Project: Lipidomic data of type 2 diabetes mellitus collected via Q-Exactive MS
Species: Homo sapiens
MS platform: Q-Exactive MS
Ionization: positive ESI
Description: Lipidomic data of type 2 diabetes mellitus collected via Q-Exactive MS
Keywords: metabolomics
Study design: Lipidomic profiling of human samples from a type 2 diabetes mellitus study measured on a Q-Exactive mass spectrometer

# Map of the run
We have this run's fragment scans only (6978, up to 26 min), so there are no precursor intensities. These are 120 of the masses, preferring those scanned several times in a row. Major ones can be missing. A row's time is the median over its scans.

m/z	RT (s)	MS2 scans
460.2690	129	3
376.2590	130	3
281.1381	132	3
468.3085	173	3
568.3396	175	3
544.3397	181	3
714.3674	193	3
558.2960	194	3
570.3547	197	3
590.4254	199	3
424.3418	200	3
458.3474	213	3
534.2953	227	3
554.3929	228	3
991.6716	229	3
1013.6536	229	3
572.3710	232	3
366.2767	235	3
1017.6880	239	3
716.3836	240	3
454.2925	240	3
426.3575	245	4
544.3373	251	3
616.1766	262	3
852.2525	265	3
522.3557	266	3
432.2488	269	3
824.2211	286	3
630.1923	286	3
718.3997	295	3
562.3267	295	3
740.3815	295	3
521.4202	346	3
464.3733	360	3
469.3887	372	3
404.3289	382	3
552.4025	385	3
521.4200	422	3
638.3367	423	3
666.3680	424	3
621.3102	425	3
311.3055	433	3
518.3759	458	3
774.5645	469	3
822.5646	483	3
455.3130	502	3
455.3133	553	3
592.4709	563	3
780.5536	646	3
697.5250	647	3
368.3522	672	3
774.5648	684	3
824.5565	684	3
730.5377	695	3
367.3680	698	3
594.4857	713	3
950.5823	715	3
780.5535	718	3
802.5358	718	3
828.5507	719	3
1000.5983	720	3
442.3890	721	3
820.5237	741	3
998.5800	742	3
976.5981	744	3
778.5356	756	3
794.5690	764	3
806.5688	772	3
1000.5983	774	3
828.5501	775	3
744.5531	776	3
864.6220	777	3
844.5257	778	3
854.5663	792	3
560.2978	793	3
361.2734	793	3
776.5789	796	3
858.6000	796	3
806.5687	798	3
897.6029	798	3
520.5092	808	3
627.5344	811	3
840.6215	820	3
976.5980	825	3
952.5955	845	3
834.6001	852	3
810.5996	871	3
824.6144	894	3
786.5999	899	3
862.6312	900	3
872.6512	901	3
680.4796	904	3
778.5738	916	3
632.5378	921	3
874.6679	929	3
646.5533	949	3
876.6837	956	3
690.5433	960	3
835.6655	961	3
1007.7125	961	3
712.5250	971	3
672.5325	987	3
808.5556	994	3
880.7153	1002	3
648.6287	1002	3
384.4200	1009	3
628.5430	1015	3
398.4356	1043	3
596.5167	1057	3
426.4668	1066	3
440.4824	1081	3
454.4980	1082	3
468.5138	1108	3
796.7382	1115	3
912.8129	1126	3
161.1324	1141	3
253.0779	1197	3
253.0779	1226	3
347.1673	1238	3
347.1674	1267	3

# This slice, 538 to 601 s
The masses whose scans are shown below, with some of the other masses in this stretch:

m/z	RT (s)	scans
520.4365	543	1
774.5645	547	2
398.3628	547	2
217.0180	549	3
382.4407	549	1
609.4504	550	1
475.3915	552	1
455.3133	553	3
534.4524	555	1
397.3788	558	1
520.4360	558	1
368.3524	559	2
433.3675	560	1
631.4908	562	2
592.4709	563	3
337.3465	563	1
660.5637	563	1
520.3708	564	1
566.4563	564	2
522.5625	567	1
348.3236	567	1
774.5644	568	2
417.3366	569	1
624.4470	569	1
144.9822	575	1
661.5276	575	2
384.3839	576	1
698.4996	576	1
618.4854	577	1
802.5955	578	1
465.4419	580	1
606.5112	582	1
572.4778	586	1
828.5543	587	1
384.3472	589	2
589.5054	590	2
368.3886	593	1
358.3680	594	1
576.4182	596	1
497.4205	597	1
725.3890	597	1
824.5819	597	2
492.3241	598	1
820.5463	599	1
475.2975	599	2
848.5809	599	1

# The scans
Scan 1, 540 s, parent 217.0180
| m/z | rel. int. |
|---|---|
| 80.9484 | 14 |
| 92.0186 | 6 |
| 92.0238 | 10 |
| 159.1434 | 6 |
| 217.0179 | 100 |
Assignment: Likely inorganic or metal-containing ion. This scan alone may not settle the call. Confidence 0.78.

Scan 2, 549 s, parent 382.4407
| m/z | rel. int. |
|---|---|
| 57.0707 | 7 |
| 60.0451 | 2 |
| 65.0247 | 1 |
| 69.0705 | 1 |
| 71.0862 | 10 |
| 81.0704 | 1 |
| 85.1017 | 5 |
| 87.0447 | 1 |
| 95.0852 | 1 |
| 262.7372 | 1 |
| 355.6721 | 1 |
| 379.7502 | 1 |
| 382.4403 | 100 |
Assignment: Ion formula C26H56N+; adduct and structure open. Confidence 0.98. Class: Organonitrogen compounds.
Annotated peaks:
- 382.4403 C26H56N+ precursor
- 85.1017 C6H13+
- 71.0862 C5H11+
- 69.0705 C5H9+
- 57.0707 C4H9+

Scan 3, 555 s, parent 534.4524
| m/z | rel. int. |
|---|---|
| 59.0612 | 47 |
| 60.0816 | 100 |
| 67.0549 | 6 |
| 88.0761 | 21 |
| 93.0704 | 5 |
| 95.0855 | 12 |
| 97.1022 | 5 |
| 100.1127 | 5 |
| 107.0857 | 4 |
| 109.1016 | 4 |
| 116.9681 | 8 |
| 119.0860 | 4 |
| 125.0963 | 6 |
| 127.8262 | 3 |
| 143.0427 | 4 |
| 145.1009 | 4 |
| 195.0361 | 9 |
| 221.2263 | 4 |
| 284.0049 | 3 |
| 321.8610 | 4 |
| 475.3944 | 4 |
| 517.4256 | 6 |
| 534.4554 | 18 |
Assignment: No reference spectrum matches. No confident formula. By mass alone: 125.0963 C8H13O+, 95.0855 C7H11+, 88.0761 C4H10NO+, 67.0549 C5H7+.

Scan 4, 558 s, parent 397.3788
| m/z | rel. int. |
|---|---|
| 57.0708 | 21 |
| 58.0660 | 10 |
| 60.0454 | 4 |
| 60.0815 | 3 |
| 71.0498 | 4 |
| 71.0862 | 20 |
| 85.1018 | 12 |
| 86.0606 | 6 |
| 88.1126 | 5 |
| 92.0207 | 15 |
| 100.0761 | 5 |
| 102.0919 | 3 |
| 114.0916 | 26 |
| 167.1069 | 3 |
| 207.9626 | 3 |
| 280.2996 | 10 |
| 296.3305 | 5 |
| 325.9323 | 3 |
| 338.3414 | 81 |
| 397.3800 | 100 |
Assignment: Best ion formula, uncertain: C24H49N2O2+.

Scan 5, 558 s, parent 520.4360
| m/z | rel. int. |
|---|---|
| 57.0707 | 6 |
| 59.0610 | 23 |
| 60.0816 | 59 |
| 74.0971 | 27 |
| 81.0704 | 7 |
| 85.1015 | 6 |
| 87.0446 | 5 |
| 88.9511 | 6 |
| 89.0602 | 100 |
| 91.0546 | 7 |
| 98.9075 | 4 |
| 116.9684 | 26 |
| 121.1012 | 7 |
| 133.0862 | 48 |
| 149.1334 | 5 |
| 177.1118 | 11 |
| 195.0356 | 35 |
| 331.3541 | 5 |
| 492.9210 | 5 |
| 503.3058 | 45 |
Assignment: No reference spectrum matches. No confident formula. By mass alone: 149.1334 C11H17+, 133.0862 C6H13O3+, 121.1012 C9H13+, 91.0546 C7H7+, 89.0602 C4H9O2+, 85.1015 C6H13+, 81.0704 C6H9+, 74.0971 C4H12N+, 59.0610 C2H7N2+.

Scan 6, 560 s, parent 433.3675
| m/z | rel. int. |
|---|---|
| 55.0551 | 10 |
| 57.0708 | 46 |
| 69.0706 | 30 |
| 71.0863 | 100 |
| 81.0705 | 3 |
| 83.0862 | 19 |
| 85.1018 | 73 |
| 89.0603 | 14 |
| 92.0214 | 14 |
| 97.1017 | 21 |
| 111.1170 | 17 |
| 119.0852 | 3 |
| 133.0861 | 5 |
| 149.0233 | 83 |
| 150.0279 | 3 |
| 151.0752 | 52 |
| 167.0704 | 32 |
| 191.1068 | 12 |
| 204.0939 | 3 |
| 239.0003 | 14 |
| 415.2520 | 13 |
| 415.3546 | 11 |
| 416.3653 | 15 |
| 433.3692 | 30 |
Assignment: Ion formula C28H49O3+; adduct and structure open. Confidence 0.99. Class: Prenol lipids.
Annotated peaks:
- 433.3692 C28H49O3+ precursor
- 416.3653 C28H48O2+•
- 191.1068 C12H15O2+
- 167.0704 C9H11O3+
- 151.0752 C9H11O2+
- 111.1170 C8H15+
- 97.1017 C7H13+
- 85.1018 C6H13+
- 83.0862 C6H11+
- 71.0863 C5H11+
- 69.0706 C5H9+
- 57.0708 C4H9+
- 55.0551 C4H7+
Candidates for C28H48O3 [M+H]+, with the chance of each:
- beta-Tocopheryl quinone, CC1=CC(=O)C(C)=C(CCC(C)(O)CCCC(C)CCCC(C)CCCC(C)C)C1=O, p=11%
- CC1=C(C)C2(O)OC(C)(CCCC(C)CCCC(C)CCCC(C)C)CCC2=CC1=O, p=11%
- gamma-tocopherylquinone, CC1=C(C)C(=O)C(CCC(C)(O)CCCC(C)CCCC(C)CCCC(C)C)=CC1=O, p=6%
- none of these, p=72%

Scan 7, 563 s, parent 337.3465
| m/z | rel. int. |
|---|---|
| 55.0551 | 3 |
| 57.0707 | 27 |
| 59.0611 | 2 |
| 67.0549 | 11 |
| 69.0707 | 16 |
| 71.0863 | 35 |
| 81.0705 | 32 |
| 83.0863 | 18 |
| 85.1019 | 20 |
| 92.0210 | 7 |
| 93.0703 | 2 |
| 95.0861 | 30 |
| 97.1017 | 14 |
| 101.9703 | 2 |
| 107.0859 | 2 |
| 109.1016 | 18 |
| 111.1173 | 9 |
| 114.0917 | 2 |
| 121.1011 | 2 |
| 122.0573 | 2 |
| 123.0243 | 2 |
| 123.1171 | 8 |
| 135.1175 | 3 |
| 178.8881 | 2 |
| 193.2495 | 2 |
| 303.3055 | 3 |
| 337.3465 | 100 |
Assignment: Ion formula C23H45O+; adduct and structure open. Confidence 0.94.
Annotated peaks:
- 337.3465 C23H45O+ precursor
- 303.3055 C22H39+
- 135.1175 C10H15+
- 123.1171 C9H15+
- 121.1011 C9H13+
- 111.1173 C8H15+
- 109.1016 C8H13+
- 107.0859 C8H11+
- 97.1017 C7H13+
- 95.0861 C7H11+
- 93.0703 C7H9+
- 85.1019 C6H13+
- 83.0863 C6H11+
- 81.0705 C6H9+
- 71.0863 C5H11+
- 69.0707 C5H9+
- 67.0549 C5H7+
- 57.0707 C4H9+
- 55.0551 C4H7+
Candidates for C23H46O2 [M+H-H2O]+, with the chance of each:
- 6-Hydroxy-4-tricosanone, CCCCCCCCCCCCCCCCCC(O)CC(=O)CCC, p=11%
- CCCCCCCCCCCCCCCCCCCC(=O)CCCO (in silico), p=4%
- none of these, p=85%

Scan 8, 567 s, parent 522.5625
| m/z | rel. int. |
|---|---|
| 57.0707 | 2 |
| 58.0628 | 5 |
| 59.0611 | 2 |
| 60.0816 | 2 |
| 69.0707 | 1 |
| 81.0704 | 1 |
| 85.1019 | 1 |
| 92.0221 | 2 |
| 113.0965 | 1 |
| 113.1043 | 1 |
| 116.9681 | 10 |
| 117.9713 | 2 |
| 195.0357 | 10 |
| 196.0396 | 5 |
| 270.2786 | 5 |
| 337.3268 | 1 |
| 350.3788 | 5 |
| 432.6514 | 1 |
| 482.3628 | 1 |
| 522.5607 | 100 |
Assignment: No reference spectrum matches. No confident formula. By mass alone: 113.0965 C7H13O+, 85.1019 C6H13+, 81.0704 C6H9+.

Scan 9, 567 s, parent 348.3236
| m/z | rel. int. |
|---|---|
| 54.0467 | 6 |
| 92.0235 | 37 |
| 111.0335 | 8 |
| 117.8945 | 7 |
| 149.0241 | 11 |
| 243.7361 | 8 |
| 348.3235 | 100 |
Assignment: Ion formula C21H43NNaO+; adduct and structure open. Another ion of the same compound would help confirm this. Confidence 0.98.

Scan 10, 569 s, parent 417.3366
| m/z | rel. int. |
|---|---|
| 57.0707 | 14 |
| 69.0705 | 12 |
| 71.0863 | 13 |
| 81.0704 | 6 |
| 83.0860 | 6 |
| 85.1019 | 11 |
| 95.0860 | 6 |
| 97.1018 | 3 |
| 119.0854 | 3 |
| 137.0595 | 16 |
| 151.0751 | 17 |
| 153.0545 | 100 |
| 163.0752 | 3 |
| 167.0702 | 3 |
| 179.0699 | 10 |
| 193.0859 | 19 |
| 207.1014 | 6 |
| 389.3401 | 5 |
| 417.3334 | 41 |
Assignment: Ion formula C27H45O3+; adduct and structure open. Confidence 1.00.
Annotated peaks:
- 417.3334 C27H45O3+ precursor
- 207.1014 C12H15O3+
- 193.0859 C11H13O3+
- 179.0699 C10H11O3+
- 153.0545 C8H9O3+
- 151.0751 C9H11O2+
- 137.0595 C8H9O2+
- 95.0860 C7H11+
- 85.1019 C6H13+
- 83.0860 C6H11+
- 81.0704 C6H9+
- 71.0863 C5H11+
- 69.0705 C5H9+
- 57.0707 C4H9+

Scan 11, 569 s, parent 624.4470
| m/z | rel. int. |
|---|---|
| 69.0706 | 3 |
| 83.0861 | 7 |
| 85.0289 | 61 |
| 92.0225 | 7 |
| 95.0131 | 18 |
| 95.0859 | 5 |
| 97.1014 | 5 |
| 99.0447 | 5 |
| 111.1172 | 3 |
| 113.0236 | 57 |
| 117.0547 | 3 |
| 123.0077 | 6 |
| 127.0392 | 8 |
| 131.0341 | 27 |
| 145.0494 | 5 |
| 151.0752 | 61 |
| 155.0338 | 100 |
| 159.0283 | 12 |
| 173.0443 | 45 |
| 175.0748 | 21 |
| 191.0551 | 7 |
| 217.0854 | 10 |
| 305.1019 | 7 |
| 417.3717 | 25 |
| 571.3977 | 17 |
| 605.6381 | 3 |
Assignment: C35H62NO8+; most likely C35H58O8 as [M+NH4]+. No structure assigned. Confidence 0.98. Class: Prenol lipids.
Annotated peaks:
- 191.0551 C7H11O6+
- 173.0443 C7H9O5+
- 155.0338 C7H7O4+
- 151.0752 C9H11O2+
- 145.0494 C6H9O4+
- 131.0341 C5H7O4+
- 127.0392 C6H7O3+
- 113.0236 C5H5O3+
- 99.0447 C5H7O2+
- 97.1014 C7H13+
- 95.0859 C7H11+
- 95.0131 C5H3O2+
- 85.0289 C4H5O2+
- 83.0861 C6H11+

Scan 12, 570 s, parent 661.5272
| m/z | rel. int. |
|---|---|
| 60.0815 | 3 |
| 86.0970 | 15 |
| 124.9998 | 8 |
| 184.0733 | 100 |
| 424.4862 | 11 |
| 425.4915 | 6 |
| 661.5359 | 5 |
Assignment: SM 31:1;O2, C36H73N2O6P, [M+H]+; sphingomyelin by its class-specific fragments.
Annotated peaks:
- 661.5359 C36H74N2O6P+ precursor
- 184.0733 C5H15NO4P+
- 124.9998 C2H6O4P+
- 86.0970 C5H12N+

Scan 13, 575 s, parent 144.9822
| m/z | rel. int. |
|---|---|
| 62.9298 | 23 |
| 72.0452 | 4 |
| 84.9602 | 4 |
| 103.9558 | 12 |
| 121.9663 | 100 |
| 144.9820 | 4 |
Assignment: Likely inorganic or metal-containing ion. Confidence 0.80.

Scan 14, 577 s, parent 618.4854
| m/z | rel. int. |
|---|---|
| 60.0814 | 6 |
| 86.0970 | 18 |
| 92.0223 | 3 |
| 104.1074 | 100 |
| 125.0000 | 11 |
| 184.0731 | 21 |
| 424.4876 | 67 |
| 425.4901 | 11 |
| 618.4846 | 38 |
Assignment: Ion formula C34H69NO6P+; adduct and structure open. Confidence 0.91. Class: Glycerophospholipids.
Annotated peaks:
- 618.4846 C34H69NO6P+ precursor
- 184.0731 C5H15NO4P+
- 125.0000 C2H6O4P+
- 104.1074 C5H14NO+
- 86.0970 C5H12N+
- 60.0814 C3H10N+

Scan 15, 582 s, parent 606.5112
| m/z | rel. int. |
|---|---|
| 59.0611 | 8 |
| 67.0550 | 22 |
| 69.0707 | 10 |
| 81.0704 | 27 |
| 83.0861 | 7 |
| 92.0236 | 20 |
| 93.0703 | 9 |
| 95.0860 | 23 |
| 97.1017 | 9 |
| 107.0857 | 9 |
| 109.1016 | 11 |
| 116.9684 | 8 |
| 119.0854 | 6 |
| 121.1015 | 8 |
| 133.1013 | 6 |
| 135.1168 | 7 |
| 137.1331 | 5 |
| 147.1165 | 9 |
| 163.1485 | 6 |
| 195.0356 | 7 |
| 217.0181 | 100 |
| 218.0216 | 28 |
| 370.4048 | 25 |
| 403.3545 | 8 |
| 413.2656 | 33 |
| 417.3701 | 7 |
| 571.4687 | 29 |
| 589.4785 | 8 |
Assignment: Best ion formula, uncertain: C37H68NO5+.

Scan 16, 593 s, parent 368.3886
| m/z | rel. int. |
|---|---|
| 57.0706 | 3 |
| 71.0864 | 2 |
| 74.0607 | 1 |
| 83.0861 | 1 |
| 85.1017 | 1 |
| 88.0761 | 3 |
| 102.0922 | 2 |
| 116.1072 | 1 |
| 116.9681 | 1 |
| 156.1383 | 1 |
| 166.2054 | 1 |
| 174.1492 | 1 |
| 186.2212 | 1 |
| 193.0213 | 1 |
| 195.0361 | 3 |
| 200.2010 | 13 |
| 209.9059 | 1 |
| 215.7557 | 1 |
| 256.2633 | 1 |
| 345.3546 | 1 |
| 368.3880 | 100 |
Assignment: C24H50NO+; most likely C24H49NO as [M+H]+. No structure assigned. Confidence 0.97. Class: Fatty Acyls.
Annotated peaks:
- 368.3880 C24H50NO+ precursor
- 256.2633 C16H34NO+
- 200.2010 C12H26NO+
- 156.1383 C9H18NO+
- 116.1072 C6H14NO+
- 102.0922 C5H12NO+
- 88.0761 C4H10NO+
- 85.1017 C6H13+
- 83.0861 C6H11+
- 74.0607 C3H8NO+
- 71.0864 C5H11+
- 57.0706 C4H9+

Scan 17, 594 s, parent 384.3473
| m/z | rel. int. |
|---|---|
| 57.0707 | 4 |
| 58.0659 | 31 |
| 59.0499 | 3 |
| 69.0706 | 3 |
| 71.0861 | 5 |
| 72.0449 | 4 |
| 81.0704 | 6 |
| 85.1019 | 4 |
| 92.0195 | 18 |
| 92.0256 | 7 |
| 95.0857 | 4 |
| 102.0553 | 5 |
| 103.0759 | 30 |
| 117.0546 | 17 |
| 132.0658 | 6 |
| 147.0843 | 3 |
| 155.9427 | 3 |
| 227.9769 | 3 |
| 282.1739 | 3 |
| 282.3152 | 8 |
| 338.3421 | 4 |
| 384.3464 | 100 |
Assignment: Ion formula C23H46NO3+; adduct and structure open. Confidence 0.96.
Annotated peaks:
- 384.3464 C23H46NO3+ precursor
- 338.3421 C22H44NO+
- 132.0658 C5H10NO3+
- 117.0546 C5H9O3+
- 103.0759 C5H11O2+
- 102.0553 C4H8NO2+
- 95.0857 C7H11+
- 92.0256 C6H4O+•
- 85.1019 C6H13+
- 81.0704 C6H9+
- 72.0449 C3H6NO+
- 71.0861 C5H11+
- 69.0706 C5H9+
- 59.0499 C3H7O+
- 58.0659 C3H8N+
- 57.0707 C4H9+

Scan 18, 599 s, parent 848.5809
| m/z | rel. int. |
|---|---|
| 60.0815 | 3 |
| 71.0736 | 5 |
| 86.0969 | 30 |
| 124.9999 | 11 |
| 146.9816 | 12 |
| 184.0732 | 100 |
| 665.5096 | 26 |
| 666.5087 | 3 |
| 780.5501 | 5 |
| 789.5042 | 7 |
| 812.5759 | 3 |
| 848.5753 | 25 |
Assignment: C48H83NO9P+; most likely C48H82NO9P as [M+H]+. No structure assigned. Confidence 0.91. Class: Glycerophospholipids.
Annotated peaks:
- 848.5753 C48H83NO9P+ precursor
- 665.5096 C43H70O3P+
- 184.0732 C5H15NO4P+
- 124.9999 C2H6O4P+
- 86.0969 C5H12N+

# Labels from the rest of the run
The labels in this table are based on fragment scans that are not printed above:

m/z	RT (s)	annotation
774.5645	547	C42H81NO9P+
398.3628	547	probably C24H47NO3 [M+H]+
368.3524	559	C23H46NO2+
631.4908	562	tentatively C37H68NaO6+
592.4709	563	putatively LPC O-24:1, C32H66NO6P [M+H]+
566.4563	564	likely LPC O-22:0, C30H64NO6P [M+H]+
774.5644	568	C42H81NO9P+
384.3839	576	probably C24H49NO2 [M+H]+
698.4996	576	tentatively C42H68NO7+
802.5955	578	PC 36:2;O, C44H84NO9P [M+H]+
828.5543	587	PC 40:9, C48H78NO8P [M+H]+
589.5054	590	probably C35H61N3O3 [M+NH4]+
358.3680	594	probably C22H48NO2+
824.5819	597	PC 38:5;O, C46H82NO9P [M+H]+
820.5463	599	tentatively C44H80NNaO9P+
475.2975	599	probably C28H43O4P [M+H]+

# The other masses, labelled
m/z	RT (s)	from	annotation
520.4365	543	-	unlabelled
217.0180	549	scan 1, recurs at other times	probably an inorganic or metal-containing ion (perhaps background, or a peak's tail)
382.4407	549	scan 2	C26H56N+
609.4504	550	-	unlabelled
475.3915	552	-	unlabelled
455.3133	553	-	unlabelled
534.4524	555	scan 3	unlabelled
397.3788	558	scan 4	tentatively C24H49N2O2+
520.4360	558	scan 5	unlabelled
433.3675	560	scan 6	C28H49O3+
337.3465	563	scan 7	C23H45O+
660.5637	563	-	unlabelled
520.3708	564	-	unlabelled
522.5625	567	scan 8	unlabelled
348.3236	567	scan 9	probably C21H43NNaO+
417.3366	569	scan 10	C27H45O3+
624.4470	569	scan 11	probably C35H58O8 [M+NH4]+
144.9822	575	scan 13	probably an inorganic or metal-containing ion
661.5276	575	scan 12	SM 31:1;O2, C36H73N2O6P [M+H]+
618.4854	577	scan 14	C34H69NO6P+
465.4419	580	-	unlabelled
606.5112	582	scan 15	tentatively C37H68NO5+
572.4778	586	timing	probably [M+H]+ of the molecule that gives 589.5054 (C35H61N3O3)
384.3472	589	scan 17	C23H46NO3+
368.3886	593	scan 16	probably C24H49NO [M+H]+
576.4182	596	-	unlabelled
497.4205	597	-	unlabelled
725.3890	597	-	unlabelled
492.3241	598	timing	probably [M+NH4]+ of the molecule that gives 475.2975 (C28H43O4P)
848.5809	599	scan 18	probably C48H82NO9P [M+H]+

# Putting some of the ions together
- At 590 s, 2 masses probably come from one molecule, C35H61N3O3: 589.5054 [M+NH4]+ and 572.4778 [M+H]+.
- At 599 s, 2 masses probably come from one molecule, C28H43O4P: 475.2975 [M+H]+ and 492.3241 [M+NH4]+.